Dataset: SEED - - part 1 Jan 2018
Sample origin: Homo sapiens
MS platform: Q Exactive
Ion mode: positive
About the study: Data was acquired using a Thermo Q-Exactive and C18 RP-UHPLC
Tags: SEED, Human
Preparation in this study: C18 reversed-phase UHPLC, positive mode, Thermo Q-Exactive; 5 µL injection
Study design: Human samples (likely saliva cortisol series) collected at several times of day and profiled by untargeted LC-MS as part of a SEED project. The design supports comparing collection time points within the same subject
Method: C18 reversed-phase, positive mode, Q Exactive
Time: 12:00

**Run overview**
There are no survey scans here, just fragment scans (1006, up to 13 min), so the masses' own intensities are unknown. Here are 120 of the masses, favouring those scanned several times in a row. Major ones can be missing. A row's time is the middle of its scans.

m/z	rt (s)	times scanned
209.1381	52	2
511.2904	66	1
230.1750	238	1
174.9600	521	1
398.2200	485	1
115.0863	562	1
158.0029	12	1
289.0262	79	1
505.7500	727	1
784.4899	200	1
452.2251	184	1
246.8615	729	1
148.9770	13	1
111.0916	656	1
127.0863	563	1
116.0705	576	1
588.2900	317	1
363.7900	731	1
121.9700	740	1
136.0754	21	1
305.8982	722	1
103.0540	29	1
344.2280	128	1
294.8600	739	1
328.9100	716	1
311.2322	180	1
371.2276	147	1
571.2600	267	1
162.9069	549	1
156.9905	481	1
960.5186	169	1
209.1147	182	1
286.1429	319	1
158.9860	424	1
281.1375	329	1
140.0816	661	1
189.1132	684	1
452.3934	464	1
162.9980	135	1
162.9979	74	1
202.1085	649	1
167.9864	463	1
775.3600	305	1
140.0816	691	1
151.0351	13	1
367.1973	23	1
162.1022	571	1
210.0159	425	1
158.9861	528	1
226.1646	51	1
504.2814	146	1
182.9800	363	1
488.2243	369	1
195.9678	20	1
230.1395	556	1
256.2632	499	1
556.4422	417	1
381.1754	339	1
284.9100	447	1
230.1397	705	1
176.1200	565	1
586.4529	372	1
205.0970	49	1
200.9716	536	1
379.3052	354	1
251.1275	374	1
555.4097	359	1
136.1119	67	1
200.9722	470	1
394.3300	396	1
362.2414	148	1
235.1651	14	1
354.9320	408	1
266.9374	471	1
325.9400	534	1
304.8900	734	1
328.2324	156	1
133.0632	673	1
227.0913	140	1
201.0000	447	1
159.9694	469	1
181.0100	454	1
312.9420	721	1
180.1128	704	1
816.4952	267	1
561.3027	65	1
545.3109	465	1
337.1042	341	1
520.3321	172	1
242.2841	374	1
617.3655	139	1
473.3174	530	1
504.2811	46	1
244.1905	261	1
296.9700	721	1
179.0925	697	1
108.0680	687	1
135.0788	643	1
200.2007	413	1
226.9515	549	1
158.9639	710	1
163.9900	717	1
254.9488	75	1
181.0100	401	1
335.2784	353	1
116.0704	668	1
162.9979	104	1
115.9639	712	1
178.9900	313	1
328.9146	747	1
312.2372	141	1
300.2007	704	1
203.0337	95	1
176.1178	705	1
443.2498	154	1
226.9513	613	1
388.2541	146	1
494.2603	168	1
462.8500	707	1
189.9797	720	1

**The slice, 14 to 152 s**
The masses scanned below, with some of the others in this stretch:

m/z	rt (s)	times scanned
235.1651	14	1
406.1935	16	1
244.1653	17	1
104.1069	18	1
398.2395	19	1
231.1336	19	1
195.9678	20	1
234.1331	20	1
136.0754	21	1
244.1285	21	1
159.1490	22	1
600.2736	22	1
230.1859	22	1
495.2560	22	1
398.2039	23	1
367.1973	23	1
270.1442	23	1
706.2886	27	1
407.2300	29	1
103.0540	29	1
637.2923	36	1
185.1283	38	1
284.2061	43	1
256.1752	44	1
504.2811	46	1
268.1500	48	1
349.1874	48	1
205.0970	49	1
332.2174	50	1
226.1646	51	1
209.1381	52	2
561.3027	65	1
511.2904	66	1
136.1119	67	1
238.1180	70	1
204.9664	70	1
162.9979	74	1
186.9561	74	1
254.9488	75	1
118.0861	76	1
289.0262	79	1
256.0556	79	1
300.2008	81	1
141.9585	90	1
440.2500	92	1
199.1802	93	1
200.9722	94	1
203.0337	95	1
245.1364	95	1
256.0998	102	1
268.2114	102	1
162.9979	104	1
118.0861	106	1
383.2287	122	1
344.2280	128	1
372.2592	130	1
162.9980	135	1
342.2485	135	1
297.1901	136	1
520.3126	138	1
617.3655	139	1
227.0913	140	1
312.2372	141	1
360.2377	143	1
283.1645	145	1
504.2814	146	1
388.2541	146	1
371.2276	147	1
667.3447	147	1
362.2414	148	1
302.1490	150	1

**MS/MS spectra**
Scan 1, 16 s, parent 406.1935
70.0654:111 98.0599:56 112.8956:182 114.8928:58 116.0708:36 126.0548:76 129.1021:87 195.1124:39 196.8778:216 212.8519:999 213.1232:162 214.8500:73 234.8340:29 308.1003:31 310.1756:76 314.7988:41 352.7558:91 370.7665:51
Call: Low-mass fragments fit 129.1021 C6H13N2O+, 126.0548 C6H8NO2+, 98.0599 C5H8NO+, 70.0654 C4H8N+. No confident formula. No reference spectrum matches.

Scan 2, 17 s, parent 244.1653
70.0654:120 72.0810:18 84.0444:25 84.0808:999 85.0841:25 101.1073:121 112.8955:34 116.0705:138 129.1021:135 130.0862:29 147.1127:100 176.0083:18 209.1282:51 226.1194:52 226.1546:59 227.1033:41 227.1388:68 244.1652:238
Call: [M+H]+ of C11H21N3O3. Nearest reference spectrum Lysylproline, NCCCCC(N)C(=O)N1CCCC1C(=O)O; the fit is partial, so an isomer is as likely. (Organic acids and derivatives / Carboxylic acids and derivatives).
Assigned peaks:
  244.1652 = C11H22N3O3+ (precursor)
  227.1388 = C11H19N2O3+ (loss of NH3)
  226.1546 = C11H20N3O2+ (loss of H2O)
  209.1282 = C11H17N2O2+ (loss of H2O + NH3)
  147.1127 = C6H15N2O2+ (loss of C5H7NO)
  130.0862 = C6H12NO2+
  129.1021 = C6H13N2O+
  116.0705 = C5H10NO2+
  101.1073 = C5H13N2+
  84.0808 = C5H10N+
  84.0444 = C4H6NO+
  72.0810 = C4H10N+
  70.0654 = C4H8N+

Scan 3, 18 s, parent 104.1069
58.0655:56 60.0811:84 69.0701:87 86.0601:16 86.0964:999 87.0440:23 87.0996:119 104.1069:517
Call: The ion is C5H14NO+.
Assigned peaks:
  104.1069 = C5H14NO+ (precursor)
  86.0964 = C5H12N+ (loss of H2O)
  69.0701 = C5H9+ (loss of H2O + NH3)
  60.0811 = C3H10N+ (loss of C2H4O)
  58.0655 = C3H8N+ (loss of C2H6O)

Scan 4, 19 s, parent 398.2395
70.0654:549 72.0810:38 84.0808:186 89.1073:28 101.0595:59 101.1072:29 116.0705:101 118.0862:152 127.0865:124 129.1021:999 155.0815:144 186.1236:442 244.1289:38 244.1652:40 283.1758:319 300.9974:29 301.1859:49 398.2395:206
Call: Likely formula C18H31N5O5 ([M+H]+, ion C18H32N5O5+). Class: Polypeptides.
Candidates for C18H31N5O5 [M+H]+, with the chance of each:
  NCCCCC(NC(=O)CNC(=O)C1CCCN1)C(=O)N1CCCC1C(=O)O (in silico): 22%
  something else: 78%
Assigned peaks:
  398.2395 = C18H32N5O5+ (precursor)
  301.1859 = C13H25N4O4+ (loss of C5H7NO)
  283.1758 = C13H23N4O3+
  186.1236 = C8H16N3O2+
  155.0815 = C7H11N2O2+
  129.1021 = C6H13N2O+
  127.0865 = C6H11N2O+
  118.0862 = C5H12NO2+
  116.0705 = C5H10NO2+
  101.0595 = C5H9O2+
  84.0808 = C5H10N+
  70.0654 = C4H8N+

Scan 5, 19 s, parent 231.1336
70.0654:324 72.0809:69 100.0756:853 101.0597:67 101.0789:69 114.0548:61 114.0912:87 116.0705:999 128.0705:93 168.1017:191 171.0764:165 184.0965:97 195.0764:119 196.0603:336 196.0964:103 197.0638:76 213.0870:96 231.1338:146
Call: The ion is C10H19N2O4+. Class: Carboxylic acids and derivatives.
Assigned peaks:
  231.1338 = C10H19N2O4+ (precursor)
  196.0964 = C10H14NO3+ (loss of H2O + NH3)
  184.0965 = C9H14NO3+ (loss of CH5NO)
  171.0764 = C7H11N2O3+ (loss of C3H8O)
  168.1017 = C9H14NO2+ (loss of CH5NO2)
  128.0705 = C6H10NO2+
  116.0705 = C5H10NO2+
  114.0912 = C6H12NO+
  114.0548 = C5H8NO2+
  101.0597 = C5H9O2+
  100.0756 = C5H10NO+
  72.0809 = C4H10N+
  70.0654 = C4H8N+

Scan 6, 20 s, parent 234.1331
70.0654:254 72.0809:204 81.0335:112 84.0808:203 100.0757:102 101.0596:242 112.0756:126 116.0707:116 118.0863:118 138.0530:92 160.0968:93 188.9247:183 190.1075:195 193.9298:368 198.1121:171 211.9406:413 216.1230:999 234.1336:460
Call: Likely formula C10H19NO5 ([M+H]+, ion C10H20NO5+).
Assigned peaks:
  234.1336 = C10H20NO5+ (precursor)
  216.1230 = C10H18NO4+ (loss of H2O)
  198.1121 = C10H16NO3+ (loss of 2 H2O)
  190.1075 = C8H16NO4+ (loss of C2H4O)
  160.0968 = C7H14NO3+ (loss of C3H6O2)
  118.0863 = C5H12NO2+
  116.0707 = C5H10NO2+
  112.0756 = C6H10NO+
  101.0596 = C5H9O2+
  100.0757 = C5H10NO+
  84.0808 = C5H10N+
  81.0335 = C5H5O+
  72.0809 = C4H10N+
  70.0654 = C4H8N+

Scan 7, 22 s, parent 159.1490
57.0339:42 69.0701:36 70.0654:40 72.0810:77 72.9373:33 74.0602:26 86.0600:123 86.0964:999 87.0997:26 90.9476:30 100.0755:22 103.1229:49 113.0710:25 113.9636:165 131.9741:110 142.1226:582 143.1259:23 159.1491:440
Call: Neutral formula C8H18N2O ([M+H]+); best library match C3:0 Cadaverine, SMILES CCC(=O)NCCCCCN. Ambiguous: putrescine-C4:0 (CCCC(=O)NCCCCN) fits too.
Assigned peaks:
  159.1491 = C8H19N2O+ (precursor)
  142.1226 = C8H16NO+ (loss of NH3)
  103.1229 = C5H15N2+ (loss of C3H4O)
  100.0755 = C5H10NO+ (loss of C3H9N)
  86.0964 = C5H12N+ (loss of C3H7NO)
  86.0600 = C4H8NO+ (loss of C4H11N)
  74.0602 = C3H8NO+ (loss of C5H11N)
  72.0810 = C4H10N+ (loss of C4H9NO)
  69.0701 = C5H9+ (loss of C3H10N2O)
  57.0339 = C3H5O+

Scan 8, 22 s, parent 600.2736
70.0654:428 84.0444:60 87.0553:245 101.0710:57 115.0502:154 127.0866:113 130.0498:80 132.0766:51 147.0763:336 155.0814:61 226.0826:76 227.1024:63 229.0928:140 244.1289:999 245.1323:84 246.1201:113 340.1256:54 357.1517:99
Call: Likely formula C23H37N9O10 ([M+H]+, ion C23H38N9O10+). Class: Polypeptides.
Assigned peaks:
  340.1256 = C13H18N5O6+
  244.1289 = C10H18N3O4+
  229.0928 = C8H13N4O4+
  227.1024 = C10H15N2O4+
  155.0814 = C7H11N2O2+
  147.0763 = C5H11N2O3+
  132.0766 = C4H10N3O2+
  130.0498 = C5H8NO3+
  127.0866 = C6H11N2O+
  115.0502 = C4H7N2O2+
  101.0710 = C4H9N2O+
  87.0553 = C3H7N2O+
  84.0444 = C4H6NO+
  70.0654 = C4H8N+

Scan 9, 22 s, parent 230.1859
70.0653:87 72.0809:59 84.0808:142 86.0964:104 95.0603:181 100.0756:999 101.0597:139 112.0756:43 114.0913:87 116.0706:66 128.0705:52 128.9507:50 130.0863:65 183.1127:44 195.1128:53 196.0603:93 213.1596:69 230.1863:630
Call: Likely formula C11H23N3O2 ([M+H]+, ion C11H24N3O2+).
Assigned peaks:
  230.1863 = C11H24N3O2+ (precursor)
  213.1596 = C11H21N2O2+ (loss of NH3)
  130.0863 = C6H12NO2+
  128.0705 = C6H10NO2+
  116.0706 = C5H10NO2+
  114.0913 = C6H12NO+
  112.0756 = C6H10NO+
  101.0597 = C5H9O2+
  100.0756 = C5H10NO+
  95.0603 = C5H7N2+
  86.0964 = C5H12N+
  84.0808 = C5H10N+
  72.0809 = C4H10N+
  70.0653 = C4H8N+

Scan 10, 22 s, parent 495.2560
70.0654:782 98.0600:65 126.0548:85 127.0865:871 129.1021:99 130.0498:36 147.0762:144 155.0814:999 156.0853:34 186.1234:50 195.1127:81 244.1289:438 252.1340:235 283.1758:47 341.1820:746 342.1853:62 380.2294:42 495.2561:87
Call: Likely formula C22H34N6O7 ([M+H]+, ion C22H35N6O7+). Class: Polypeptides.
Candidates for C22H34N6O7 [M+H]+, with the chance of each:
  NCC(=O)N1CCCC1C(=O)N1CCCC1C(=O)N1CCCC1C(=O)NC(CCC(N)=O)C(=O)O (in silico): 23%
  something else: 77%
Assigned peaks:
  495.2561 = C22H35N6O7+ (precursor)
  380.2294 = C18H30N5O4+
  341.1820 = C15H25N4O5+
  252.1340 = C12H18N3O3+
  244.1289 = C10H18N3O4+
  195.1127 = C10H15N2O2+
  186.1234 = C8H16N3O2+
  155.0814 = C7H11N2O2+
  147.0762 = C5H11N2O3+
  129.1021 = C6H13N2O+
  127.0865 = C6H11N2O+
  126.0548 = C6H8NO2+
  98.0600 = C5H8NO+
  70.0654 = C4H8N+

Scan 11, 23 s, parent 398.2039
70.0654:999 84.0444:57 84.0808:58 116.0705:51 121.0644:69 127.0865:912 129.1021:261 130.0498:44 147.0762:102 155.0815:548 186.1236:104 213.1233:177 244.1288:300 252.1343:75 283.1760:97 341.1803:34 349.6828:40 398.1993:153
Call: Likely formula C17H27N5O6 ([M+H]+, ion C17H28N5O6+). Class: Polypeptides.
Candidates for C17H27N5O6 [M+H]+, with the chance of each:
  NCC(=O)N1CCCC1C(=O)N1CCCC1C(=O)NC(CCC(N)=O)C(=O)O (in silico): 22%
  something else: 78%
Assigned peaks:
  398.1993 = C17H28N5O6+ (precursor)
  283.1760 = C13H23N4O3+
  252.1343 = C12H18N3O3+
  244.1288 = C10H18N3O4+
  213.1233 = C10H17N2O3+
  186.1236 = C8H16N3O2+
  155.0815 = C7H11N2O2+
  147.0762 = C5H11N2O3+
  130.0498 = C5H8NO3+
  129.1021 = C6H13N2O+
  127.0865 = C6H11N2O+
  121.0644 = C8H9O+
  116.0705 = C5H10NO2+
  84.0808 = C5H10N+
  84.0444 = C4H6NO+
  70.0654 = C4H8N+

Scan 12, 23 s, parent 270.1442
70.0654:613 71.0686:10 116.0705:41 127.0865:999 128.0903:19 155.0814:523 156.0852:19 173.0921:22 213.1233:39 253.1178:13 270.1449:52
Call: The ion is C12H20N3O4+. Class: Polypeptides.
Assigned peaks:
  270.1449 = C12H20N3O4+ (precursor)
  155.0814 = C7H11N2O2+
  127.0865 = C6H11N2O+
  116.0705 = C5H10NO2+
  70.0654 = C4H8N+

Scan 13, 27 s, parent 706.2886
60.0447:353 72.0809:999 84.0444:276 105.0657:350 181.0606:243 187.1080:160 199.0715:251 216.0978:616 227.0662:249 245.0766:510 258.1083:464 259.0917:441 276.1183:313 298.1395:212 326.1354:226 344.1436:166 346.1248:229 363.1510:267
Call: The ion is C27H44N7O15+.
Assigned peaks:
  298.1395 = C13H20N3O5+
  276.1183 = C10H18N3O6+
  259.0917 = C10H15N2O6+
  258.1083 = C10H16N3O5+
  245.0766 = C9H13N2O6+
  227.0662 = C9H11N2O5+
  216.0978 = C8H14N3O4+
  199.0715 = C8H11N2O4+
  187.1080 = C8H15N2O3+
  181.0606 = C8H9N2O3+
  105.0657 = C3H9N2O2+
  84.0444 = C4H6NO+
  72.0809 = C4H10N+
  60.0447 = C2H6NO+

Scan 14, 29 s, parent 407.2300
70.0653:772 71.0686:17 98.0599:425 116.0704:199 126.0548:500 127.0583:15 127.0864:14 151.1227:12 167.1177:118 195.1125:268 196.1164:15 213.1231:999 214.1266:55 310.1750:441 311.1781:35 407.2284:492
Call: Likely formula C20H30N4O5 ([M+H]+, ion C20H31N4O5+).
Candidates for C20H30N4O5 [M+H]+, with the chance of each:
  O=C(O)C1CCCN1C(=O)C1CCCN1C(=O)C1CCCN1C(=O)C1CCCN1 (in silico): 22%
  O=C(OC(=O)C1CCCN1C(=O)C1CCCN1)C1CCCN1C(=O)C1CCCN1: 3%
  something else: 75%
Assigned peaks:
  407.2284 = C20H31N4O5+ (precursor)
  310.1750 = C15H24N3O4+ (loss of C5H7NO)
  213.1231 = C10H17N2O3+
  195.1125 = C10H15N2O2+
  167.1177 = C9H15N2O+
  126.0548 = C6H8NO2+
  116.0704 = C5H10NO2+
  98.0599 = C5H8NO+
  70.0653 = C4H8N+

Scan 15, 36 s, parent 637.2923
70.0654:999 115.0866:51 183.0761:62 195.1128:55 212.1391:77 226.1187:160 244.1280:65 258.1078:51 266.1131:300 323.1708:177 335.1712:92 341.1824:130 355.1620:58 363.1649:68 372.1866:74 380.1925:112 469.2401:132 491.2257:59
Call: Likely formula C27H40N8O10 ([M+H]+, ion C27H41N8O10+). Class: Polypeptides.
Candidates for C27H40N8O10 [M+H]+, with the chance of each:
  NC(=O)CCC(NC(=O)C(CCC(N)=O)NC(=O)C1CCCN1C(=O)C1CCCN1C(=O)CNC(=O)C1CCC(=O)N1)C(=O)O (in silico): 16%
  something else: 84%
Assigned peaks:
  469.2401 = C20H33N6O7+
  266.1131 = C12H16N3O4+
  258.1078 = C10H16N3O5+
  226.1187 = C10H16N3O3+
  212.1391 = C10H18N3O2+
  195.1128 = C10H15N2O2+
  183.0761 = C8H11N2O3+
  115.0866 = C5H11N2O+
  70.0654 = C4H8N+

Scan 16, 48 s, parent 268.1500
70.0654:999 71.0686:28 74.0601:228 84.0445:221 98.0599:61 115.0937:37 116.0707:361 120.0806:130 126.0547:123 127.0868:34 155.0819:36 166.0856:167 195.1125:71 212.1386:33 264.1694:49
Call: Tentative formulas, best first: C9H22N3O6+ 0.76. The first would be C9H21N3O6 as [M+H]+. If C9H22N3O6+: fragment formulas: 126.0547 C6H8NO2+, 120.0806 C8H10N+, 116.0707 C5H10NO2+, 98.0599 C5H8NO+, 84.0445 C4H6NO+, 74.0601 C3H8NO+, 70.0654 C4H8N+. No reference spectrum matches.

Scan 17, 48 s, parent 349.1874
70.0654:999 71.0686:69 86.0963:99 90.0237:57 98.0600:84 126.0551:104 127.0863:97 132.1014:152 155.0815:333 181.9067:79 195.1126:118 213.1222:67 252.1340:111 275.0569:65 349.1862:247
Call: Likely formula C17H24N4O4 ([M+H]+, ion C17H25N4O4+).
Candidates, with the chance of each:
  O=C1NCC(=O)N2CCCC2C(=O)N2CCCC2C(=O)N2CCCC12 as [M+H]+ (in silico): 14%
  O=C(O)C1CCCN1C(=O)CNC(=O)C1CCCN1C(=O)C1CCCN1 as [M+H-H2O]+ (in silico): 4%
  something else: 82%
Assigned peaks:
  349.1862 = C17H25N4O4+ (precursor)
  252.1340 = C12H18N3O3+ (loss of C5H7NO)
  195.1126 = C10H15N2O2+
  155.0815 = C7H11N2O2+
  132.1014 = C6H14NO2+
  127.0863 = C6H11N2O+
  126.0551 = C6H8NO2+
  98.0600 = C5H8NO+
  86.0963 = C5H12N+
  70.0654 = C4H8N+

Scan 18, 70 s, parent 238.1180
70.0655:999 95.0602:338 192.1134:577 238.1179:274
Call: Likely formula C11H15N3O3 ([M+H]+, ion C11H16N3O3+).
Assigned peaks:
  238.1179 = C11H16N3O3+ (precursor)
  192.1134 = C10H14N3O+ (loss of CH2O2)
  95.0602 = C5H7N2+
  70.0655 = C4H8N+

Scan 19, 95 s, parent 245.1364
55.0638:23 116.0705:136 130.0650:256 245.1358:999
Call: The ion is C10H22NaO5+. This ion alone may not settle the call.

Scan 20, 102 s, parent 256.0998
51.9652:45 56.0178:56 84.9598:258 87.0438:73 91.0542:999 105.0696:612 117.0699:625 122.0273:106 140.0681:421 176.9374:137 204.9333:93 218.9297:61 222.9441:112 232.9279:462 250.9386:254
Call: Low-mass fragments fit 117.0699 C9H9+, 105.0696 C8H9+, 91.0542 C7H7+, 87.0438 C4H7O2+. Commonly read as 91.0542 (benzyl or tropylium), though other structures fit. Tentative formulas, best first: C12H18NO3S+ 0.28. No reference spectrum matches.

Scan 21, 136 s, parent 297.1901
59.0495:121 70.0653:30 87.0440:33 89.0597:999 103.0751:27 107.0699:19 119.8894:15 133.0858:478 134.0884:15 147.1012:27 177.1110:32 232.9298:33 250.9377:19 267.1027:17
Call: Likely formula C13H28O7 ([M+H]+, ion C13H29O7+). Class: Organooxygen compounds.
Candidates for C13H28O7 [M+H]+, with the chance of each:
  hexaethylene glycol monomethyl ether, COCCOCCOCCOCCOCCOCCO: 19%
  CC(CO)OCCOCCOCCOCCOCCO (in silico): 11%
  OCCCOCCOCCOCCOCCOCCO: 10%
  CC(O)COCCOCCOCCOCCOCCO: 9%
  something else: 51%
Assigned peaks:
  133.0858 = C6H13O3+
  89.0597 = C4H9O2+
  59.0495 = C3H7O+

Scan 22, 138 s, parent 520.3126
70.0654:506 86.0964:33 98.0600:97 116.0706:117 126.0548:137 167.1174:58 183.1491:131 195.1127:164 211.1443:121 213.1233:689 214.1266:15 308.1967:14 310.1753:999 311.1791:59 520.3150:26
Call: Likely formula C26H41N5O6 ([M+H]+, ion C26H42N5O6+). Class: Polypeptides.
Candidates for C26H41N5O6 [M+H]+, with the chance of each:
  CCC(C)C(N)C(=O)N1CCCC1C(=O)N1CCCC1C(=O)N1CCCC1C(=O)N1CCCC1C(=O)O (in silico): 12%
  CC(C)CC(N)C(=O)N1CCCC1C(=O)N1CCCC1C(=O)N1CCCC1C(=O)N1CCCC1C(=O)O (in silico): 8%
  something else: 80%
Assigned peaks:
  520.3150 = C26H42N5O6+ (precursor)
  310.1753 = C15H24N3O4+
  213.1233 = C10H17N2O3+
  211.1443 = C11H19N2O2+
  195.1127 = C10H15N2O2+
  183.1491 = C10H19N2O+
  167.1174 = C9H15N2O+
  126.0548 = C6H8NO2+
  116.0706 = C5H10NO2+
  98.0600 = C5H8NO+
  70.0654 = C4H8N+

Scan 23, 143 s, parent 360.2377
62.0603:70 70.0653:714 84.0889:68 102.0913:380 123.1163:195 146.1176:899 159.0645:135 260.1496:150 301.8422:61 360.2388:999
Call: The ion is C18H34NO6+.
Assigned peaks:
  360.2388 = C18H34NO6+ (precursor)
  260.1496 = C12H22NO5+
  159.0645 = C7H11O4+
  146.1176 = C7H16NO2+
  123.1163 = C9H15+
  102.0913 = C5H12NO+
  70.0653 = C4H8N+
  62.0603 = C2H8NO+

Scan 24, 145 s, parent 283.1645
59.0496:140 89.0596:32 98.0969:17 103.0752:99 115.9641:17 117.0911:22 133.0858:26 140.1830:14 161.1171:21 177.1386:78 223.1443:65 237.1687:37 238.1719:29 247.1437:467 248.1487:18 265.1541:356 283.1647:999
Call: Likely formula C14H22N2O4 ([M+H]+, ion C14H23N2O4+).
Assigned peaks:
  283.1647 = C14H23N2O4+ (precursor)
  265.1541 = C14H21N2O3+ (loss of H2O)
  247.1437 = C14H19N2O2+ (loss of 2 H2O)
  223.1443 = C12H19N2O2+ (loss of C2H4O2)
  177.1386 = C11H17N2+
  161.1171 = C8H17O3+
  117.0911 = C6H13O2+
  103.0752 = C5H11O2+
  59.0496 = C3H7O+

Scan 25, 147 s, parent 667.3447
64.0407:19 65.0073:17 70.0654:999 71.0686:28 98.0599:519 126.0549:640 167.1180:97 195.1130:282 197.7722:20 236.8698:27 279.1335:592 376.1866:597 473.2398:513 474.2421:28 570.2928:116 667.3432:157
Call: Likely formula C34H46N6O8 ([M+H]+, ion C34H47N6O8+).
Candidates for C34H46N6O8 [M+H]+, with the chance of each:
  O=C(O)C(Cc1ccc(O)cc1)NC(=O)C1CCCN1C(=O)C1CCCN1C(=O)C1CCCN1C(=O)C1CCCN1C(=O)C1CCCN1 (in silico): 21%
  something else: 79%
Assigned peaks:
  667.3432 = C34H47N6O8+ (precursor)
  570.2928 = C29H40N5O7+ (loss of C5H7NO)
  473.2398 = C24H33N4O6+
  376.1866 = C19H26N3O5+
  279.1335 = C14H19N2O4+
  195.1130 = C10H15N2O2+
  167.1180 = C9H15N2O+
  126.0549 = C6H8NO2+
  98.0599 = C5H8NO+
  70.0654 = C4H8N+

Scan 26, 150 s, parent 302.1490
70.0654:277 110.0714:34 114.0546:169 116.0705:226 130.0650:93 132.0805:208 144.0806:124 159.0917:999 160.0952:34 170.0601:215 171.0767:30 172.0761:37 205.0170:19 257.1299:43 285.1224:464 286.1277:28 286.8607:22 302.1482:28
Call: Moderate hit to trp-pro, C1(C(=O)O)CCCN1C(=O)C(N)Cc1c[nH]c2ccccc12; C16H19N3O3 as [M+H]+. The formula is firmer than the structure. Belongs to Carboxylic acids and derivatives.
Assigned peaks:
  302.1482 = C16H20N3O3+ (precursor)
  285.1224 = C16H17N2O3+ (loss of NH3)
  170.0601 = C11H8NO+
  159.0917 = C10H11N2+
  144.0806 = C10H10N+
  132.0805 = C9H10N+

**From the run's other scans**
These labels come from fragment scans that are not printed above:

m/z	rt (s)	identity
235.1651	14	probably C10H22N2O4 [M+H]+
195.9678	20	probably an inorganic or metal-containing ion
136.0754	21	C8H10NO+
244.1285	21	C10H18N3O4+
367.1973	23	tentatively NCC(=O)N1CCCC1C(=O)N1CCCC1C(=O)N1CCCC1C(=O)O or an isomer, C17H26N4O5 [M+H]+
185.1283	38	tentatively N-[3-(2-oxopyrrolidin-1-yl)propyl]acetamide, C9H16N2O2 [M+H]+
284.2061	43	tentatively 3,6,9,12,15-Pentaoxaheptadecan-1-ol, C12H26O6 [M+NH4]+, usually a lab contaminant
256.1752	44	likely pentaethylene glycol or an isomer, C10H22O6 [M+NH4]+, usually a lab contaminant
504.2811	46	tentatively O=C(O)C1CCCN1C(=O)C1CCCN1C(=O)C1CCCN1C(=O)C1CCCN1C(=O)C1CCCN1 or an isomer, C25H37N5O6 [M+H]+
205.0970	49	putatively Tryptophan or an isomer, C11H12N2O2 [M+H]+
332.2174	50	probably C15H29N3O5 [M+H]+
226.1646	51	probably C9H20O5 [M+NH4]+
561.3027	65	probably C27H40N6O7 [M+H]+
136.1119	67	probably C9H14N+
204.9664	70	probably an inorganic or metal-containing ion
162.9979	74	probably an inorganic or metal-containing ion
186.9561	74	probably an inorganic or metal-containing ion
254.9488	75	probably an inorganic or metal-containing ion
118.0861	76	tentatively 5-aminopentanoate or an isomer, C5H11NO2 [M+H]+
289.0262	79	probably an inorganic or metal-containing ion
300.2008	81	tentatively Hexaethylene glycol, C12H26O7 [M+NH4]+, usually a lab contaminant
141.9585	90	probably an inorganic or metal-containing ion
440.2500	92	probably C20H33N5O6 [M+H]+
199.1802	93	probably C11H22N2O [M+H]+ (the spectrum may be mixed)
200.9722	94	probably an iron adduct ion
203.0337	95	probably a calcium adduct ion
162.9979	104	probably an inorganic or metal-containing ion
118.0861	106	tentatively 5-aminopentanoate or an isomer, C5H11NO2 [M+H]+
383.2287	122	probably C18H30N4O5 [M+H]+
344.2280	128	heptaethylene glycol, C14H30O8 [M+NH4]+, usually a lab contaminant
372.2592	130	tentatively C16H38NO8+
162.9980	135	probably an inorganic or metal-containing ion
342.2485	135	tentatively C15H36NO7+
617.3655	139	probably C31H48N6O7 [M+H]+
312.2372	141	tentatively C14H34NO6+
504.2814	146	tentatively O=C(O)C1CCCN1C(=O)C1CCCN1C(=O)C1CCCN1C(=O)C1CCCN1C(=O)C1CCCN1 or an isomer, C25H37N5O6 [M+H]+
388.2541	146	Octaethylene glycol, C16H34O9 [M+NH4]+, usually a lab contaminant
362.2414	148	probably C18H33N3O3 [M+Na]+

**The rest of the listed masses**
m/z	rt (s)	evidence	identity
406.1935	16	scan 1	no label
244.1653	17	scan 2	tentatively Lysylproline or an isomer, C11H21N3O3 [M+H]+
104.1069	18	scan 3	C5H14NO+
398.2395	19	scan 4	probably C18H31N5O5 [M+H]+
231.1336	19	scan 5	C10H19N2O4+
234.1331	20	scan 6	probably C10H19NO5 [M+H]+
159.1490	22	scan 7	putatively C3:0 Cadaverine or an isomer, C8H18N2O [M+H]+
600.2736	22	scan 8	probably C23H37N9O10 [M+H]+
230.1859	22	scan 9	probably C11H23N3O2 [M+H]+
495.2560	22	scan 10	probably C22H34N6O7 [M+H]+
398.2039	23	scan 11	probably C17H27N5O6 [M+H]+
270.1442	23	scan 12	C12H20N3O4+
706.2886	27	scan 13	C27H44N7O15+
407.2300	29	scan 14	probably C20H30N4O5 [M+H]+
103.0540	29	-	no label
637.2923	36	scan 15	probably C27H40N8O10 [M+H]+
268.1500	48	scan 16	no label
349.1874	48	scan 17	probably C17H24N4O4 [M+H]+
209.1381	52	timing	probably [M+H]+ of the molecule that gives 226.1646 (C9H20O5)
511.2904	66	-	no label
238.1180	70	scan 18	probably C11H15N3O3 [M+H]+
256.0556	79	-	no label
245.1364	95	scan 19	probably C10H22NaO5+
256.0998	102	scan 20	no label
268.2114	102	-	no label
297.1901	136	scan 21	probably C13H28O7 [M+H]+
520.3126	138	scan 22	probably C26H41N5O6 [M+H]+
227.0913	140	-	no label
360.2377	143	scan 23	C18H34NO6+
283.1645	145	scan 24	probably C14H22N2O4 [M+H]+
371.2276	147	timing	probably [M+H]+ of the molecule that gives 388.2541 (Octaethylene glycol), usually a lab contaminant
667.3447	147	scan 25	probably C34H46N6O8 [M+H]+
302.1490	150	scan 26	tentatively trp-pro or an isomer, C16H19N3O3 [M+H]+

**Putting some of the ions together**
- At 51 s, 2 masses probably come from one molecule, C9H20O5: 226.1646 [M+NH4]+ and 209.1381 [M+H]+.
- At 146 s, 2 masses probably come from one molecule, Octaethylene glycol (C16H34O9), usually a lab contaminant: 388.2541 [M+NH4]+ and 371.2276 [M+H]+.